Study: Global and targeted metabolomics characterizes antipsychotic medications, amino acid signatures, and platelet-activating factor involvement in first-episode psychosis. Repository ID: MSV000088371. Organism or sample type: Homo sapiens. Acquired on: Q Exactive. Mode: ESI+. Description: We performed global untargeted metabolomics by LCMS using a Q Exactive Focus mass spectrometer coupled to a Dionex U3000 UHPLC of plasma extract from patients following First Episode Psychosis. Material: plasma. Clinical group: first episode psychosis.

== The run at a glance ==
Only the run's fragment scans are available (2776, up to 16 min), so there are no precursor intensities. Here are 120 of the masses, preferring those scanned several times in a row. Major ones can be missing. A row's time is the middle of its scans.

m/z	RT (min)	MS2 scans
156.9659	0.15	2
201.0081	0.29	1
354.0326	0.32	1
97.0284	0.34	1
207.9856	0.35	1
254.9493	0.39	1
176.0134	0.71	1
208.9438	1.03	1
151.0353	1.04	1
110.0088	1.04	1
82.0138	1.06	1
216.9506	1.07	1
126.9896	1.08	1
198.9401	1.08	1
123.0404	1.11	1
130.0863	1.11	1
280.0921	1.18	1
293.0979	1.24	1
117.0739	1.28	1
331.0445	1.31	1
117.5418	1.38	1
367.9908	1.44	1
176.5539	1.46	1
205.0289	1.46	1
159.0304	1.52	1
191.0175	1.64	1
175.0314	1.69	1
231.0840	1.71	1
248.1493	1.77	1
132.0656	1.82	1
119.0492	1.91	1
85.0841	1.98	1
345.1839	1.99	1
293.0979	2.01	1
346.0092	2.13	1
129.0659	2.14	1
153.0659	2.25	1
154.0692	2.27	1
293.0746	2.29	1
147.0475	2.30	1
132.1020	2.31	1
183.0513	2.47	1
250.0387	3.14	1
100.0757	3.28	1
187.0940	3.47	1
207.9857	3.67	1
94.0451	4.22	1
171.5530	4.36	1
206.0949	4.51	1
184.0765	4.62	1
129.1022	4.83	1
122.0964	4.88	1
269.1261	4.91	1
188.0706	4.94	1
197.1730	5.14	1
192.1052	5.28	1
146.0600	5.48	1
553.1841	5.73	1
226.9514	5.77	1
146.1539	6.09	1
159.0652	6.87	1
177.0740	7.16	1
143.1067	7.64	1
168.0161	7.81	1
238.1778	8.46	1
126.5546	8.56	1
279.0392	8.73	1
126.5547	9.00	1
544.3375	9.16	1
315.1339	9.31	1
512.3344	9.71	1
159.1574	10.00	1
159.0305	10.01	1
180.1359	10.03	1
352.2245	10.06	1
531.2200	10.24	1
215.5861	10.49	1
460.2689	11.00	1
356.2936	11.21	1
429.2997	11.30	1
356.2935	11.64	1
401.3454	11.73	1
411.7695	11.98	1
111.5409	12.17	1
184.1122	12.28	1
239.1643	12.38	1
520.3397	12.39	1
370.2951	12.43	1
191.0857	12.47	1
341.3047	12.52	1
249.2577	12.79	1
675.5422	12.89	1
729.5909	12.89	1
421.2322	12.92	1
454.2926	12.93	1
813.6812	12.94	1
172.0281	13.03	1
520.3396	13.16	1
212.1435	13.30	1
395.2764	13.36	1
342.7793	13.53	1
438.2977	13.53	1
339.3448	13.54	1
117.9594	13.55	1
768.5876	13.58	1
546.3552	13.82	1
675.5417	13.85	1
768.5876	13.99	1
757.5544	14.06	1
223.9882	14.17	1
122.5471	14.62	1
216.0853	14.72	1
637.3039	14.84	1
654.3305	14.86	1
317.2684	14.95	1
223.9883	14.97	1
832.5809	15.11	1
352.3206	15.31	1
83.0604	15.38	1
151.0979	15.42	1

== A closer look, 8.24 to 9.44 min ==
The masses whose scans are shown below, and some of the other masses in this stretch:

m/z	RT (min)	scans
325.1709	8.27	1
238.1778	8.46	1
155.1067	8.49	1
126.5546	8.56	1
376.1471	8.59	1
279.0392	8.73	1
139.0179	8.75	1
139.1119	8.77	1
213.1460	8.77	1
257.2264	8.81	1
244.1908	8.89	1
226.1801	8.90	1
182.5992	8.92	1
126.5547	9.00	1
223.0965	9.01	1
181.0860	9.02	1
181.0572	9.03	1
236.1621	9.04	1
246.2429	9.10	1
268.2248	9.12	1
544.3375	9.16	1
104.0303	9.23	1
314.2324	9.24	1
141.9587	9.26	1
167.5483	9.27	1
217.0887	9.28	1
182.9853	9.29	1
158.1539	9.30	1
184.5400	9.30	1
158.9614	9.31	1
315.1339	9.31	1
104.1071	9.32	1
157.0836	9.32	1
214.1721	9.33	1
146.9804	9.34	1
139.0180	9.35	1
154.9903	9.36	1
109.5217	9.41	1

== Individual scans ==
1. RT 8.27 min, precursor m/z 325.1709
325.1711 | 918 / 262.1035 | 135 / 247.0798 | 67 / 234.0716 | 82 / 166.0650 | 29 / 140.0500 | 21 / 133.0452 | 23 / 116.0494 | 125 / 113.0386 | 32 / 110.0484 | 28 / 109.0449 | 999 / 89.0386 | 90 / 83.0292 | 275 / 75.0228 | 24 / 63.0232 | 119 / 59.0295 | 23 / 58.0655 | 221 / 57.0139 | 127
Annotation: C20H21FN2O, [M+H]+: Citalopram or an isomer (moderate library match). CN(C)CCCC1(c2ccc(F)cc2)OCc2cc(C#N)ccc21. Compound class: Benzenoids > Benzene and substituted derivatives.

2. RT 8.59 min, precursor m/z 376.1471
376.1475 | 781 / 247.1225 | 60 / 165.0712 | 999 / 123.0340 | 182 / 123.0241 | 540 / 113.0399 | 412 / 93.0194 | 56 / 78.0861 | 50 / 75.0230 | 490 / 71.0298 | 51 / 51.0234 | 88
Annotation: Ion formula C21H24ClFNO2+; adduct and structure open. Estimated probability 0.99. Class: Organooxygen compounds.

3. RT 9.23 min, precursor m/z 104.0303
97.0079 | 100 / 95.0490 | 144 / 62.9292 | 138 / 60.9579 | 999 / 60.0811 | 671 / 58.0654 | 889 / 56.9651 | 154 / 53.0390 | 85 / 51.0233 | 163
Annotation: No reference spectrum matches. No confident formula.

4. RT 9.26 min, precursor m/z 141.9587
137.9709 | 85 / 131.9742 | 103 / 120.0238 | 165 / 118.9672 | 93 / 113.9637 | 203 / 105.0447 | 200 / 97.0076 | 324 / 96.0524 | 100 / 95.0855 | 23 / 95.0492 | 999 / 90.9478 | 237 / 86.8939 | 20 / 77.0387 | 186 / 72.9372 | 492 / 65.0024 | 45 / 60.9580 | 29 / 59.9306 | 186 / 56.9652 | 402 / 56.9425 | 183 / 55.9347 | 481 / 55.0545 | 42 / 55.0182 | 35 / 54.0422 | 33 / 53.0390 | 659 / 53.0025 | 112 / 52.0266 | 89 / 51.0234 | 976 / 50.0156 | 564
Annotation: Probably not a sample metabolite as such: iron adduct ion, FeC3H4NO2+. Estimated probability 0.97.

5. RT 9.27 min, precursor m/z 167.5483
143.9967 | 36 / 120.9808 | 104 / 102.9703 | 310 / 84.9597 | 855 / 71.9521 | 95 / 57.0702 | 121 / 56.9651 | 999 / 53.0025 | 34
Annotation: Likely inorganic or metal-containing ion. Estimated probability 0.80.

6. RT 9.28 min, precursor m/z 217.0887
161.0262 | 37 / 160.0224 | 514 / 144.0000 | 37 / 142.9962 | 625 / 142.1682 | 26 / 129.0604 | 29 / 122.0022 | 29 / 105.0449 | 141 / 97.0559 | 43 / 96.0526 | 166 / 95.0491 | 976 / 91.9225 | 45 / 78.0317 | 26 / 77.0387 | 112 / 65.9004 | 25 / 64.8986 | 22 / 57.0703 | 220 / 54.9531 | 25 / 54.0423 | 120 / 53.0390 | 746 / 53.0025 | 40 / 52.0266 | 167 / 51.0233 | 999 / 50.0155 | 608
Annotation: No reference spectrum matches. Candidate ion formulas, none certain: C10H17O3S+ 0.30. By mass alone: 95.0491 C6H7O+, 57.0703 C4H9+, 53.0390 C4H5+, 51.0233 C4H3+.

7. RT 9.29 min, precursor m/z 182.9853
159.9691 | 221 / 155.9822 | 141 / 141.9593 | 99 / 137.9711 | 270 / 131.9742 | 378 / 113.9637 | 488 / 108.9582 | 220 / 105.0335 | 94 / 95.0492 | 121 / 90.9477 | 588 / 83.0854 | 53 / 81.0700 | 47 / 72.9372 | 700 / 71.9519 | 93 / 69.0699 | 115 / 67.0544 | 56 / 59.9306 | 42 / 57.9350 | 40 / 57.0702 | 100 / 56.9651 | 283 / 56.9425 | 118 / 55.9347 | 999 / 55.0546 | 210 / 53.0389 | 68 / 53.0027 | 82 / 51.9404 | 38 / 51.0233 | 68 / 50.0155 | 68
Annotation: Likely inorganic or metal-containing ion. Estimated probability 0.80.

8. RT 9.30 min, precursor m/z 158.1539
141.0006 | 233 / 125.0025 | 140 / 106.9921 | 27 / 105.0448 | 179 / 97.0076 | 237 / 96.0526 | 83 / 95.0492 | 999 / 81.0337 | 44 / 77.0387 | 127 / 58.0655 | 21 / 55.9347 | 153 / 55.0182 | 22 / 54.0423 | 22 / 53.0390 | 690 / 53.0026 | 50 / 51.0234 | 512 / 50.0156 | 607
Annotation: Tentative composition C9H20NO+. The call may need more than this one scan. Some main peaks are unassigned, so the spectrum may be mixed.

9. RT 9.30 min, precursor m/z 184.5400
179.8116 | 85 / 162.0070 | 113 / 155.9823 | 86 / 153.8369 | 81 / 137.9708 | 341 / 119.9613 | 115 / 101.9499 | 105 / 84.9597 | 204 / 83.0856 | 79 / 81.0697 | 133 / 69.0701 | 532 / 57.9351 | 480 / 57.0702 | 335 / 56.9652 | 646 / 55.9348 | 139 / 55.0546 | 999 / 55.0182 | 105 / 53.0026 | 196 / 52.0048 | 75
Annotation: Likely inorganic or metal-containing ion. This scan alone may not settle the call. Estimated probability 0.78.

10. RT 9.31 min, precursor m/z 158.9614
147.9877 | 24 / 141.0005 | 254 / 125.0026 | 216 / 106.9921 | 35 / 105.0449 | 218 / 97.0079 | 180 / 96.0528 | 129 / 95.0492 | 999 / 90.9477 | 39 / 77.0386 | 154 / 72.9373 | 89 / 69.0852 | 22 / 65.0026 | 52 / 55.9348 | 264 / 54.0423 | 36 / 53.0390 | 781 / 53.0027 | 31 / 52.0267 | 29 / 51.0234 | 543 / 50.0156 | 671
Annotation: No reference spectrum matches. No confident formula.

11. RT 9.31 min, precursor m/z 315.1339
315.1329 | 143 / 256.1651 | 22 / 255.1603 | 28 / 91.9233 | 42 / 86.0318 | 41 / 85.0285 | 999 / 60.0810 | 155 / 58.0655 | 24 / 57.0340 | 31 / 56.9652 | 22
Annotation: Ion formula C17H19N2O4+; adduct and structure open. This scan alone may not settle the call. Estimated probability 0.93.

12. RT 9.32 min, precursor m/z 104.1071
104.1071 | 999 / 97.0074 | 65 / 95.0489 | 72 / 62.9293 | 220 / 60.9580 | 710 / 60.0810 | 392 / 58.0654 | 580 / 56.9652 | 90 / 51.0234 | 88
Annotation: Ion formula C5H14NO+; adduct and structure open.

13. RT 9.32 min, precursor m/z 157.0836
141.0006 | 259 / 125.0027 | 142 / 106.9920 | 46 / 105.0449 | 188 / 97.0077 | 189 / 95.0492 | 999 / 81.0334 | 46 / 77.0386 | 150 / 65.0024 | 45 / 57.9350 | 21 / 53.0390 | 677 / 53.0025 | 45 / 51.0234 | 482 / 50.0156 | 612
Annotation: Tentative composition C6H14NaO3+. The call may need more than this one scan.

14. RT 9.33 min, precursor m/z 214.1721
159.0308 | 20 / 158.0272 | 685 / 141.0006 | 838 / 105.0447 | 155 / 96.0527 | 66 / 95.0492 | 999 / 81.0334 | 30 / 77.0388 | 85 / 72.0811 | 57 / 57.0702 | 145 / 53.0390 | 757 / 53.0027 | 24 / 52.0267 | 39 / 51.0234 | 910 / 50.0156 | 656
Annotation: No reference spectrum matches. No confident formula.

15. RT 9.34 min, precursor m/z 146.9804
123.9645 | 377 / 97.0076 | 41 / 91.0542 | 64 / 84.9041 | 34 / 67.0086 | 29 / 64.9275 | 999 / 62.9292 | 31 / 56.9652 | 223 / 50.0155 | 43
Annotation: Likely inorganic or metal-containing ion. Estimated probability 0.80.

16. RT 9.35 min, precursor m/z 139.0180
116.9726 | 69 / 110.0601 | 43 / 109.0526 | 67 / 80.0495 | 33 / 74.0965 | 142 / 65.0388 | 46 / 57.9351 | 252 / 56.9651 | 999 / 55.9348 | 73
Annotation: Likely inorganic or metal-containing ion. Estimated probability 0.80.

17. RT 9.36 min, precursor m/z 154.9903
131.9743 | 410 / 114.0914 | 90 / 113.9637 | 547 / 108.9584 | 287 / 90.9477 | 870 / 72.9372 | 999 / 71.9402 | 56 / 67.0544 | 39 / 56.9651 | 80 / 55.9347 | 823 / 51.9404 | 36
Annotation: Likely inorganic or metal-containing ion. Estimated probability 0.80.

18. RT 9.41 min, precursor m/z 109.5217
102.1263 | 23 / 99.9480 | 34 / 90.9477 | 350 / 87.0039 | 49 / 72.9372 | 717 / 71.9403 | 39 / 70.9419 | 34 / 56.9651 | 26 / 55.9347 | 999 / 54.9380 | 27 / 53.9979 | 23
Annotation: Likely inorganic or metal-containing ion. Estimated probability 0.80.

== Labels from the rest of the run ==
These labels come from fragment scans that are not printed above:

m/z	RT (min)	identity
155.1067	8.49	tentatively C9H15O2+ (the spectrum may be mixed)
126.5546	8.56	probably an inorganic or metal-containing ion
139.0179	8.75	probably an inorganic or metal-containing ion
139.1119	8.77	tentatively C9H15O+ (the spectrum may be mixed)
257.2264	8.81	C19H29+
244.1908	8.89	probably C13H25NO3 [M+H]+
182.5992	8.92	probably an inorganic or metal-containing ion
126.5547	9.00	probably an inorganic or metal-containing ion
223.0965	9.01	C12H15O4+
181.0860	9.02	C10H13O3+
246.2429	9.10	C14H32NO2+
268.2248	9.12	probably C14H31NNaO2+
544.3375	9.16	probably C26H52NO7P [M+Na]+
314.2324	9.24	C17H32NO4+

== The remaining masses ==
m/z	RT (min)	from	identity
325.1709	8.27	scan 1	tentatively Citalopram or an isomer, C20H21FN2O [M+H]+
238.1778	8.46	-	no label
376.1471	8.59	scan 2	C21H24ClFNO2+
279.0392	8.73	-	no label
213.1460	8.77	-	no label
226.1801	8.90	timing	probably [M+H-H2O]+ of the molecule that gives 244.1908 (C13H25NO3)
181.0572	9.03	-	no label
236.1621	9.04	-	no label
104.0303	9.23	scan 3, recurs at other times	no label (perhaps background, or a peak's tail)
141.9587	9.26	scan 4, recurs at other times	probably an iron adduct ion (perhaps background, or a peak's tail)
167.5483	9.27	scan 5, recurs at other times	probably an inorganic or metal-containing ion (perhaps background, or a peak's tail)
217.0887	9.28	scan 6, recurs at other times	no label (perhaps background, or a peak's tail)
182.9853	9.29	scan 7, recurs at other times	probably an inorganic or metal-containing ion (perhaps background, or a peak's tail)
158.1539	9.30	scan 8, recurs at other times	tentatively C9H20NO+ (the spectrum may be mixed) (perhaps background, or a peak's tail)
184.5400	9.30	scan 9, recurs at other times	probably an inorganic or metal-containing ion (perhaps background, or a peak's tail)
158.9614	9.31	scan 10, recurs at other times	no label (perhaps background, or a peak's tail)
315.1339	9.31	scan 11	probably C17H19N2O4+
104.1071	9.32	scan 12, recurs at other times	probably C5H14NO+ (perhaps background, or a peak's tail)
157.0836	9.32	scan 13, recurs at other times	tentatively C6H14NaO3+ (perhaps background, or a peak's tail)
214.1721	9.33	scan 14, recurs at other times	no label (perhaps background, or a peak's tail)
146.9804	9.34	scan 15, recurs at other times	probably an inorganic or metal-containing ion (perhaps background, or a peak's tail)
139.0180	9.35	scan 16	probably an inorganic or metal-containing ion
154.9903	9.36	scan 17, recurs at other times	probably an inorganic or metal-containing ion (perhaps background, or a peak's tail)
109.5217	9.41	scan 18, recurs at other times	probably an inorganic or metal-containing ion (perhaps background, or a peak's tail)

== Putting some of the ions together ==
- At 8.89 min, 2 masses probably come from one molecule, C13H25NO3: 244.1908 [M+H]+ and 226.1801 [M+H-H2O]+.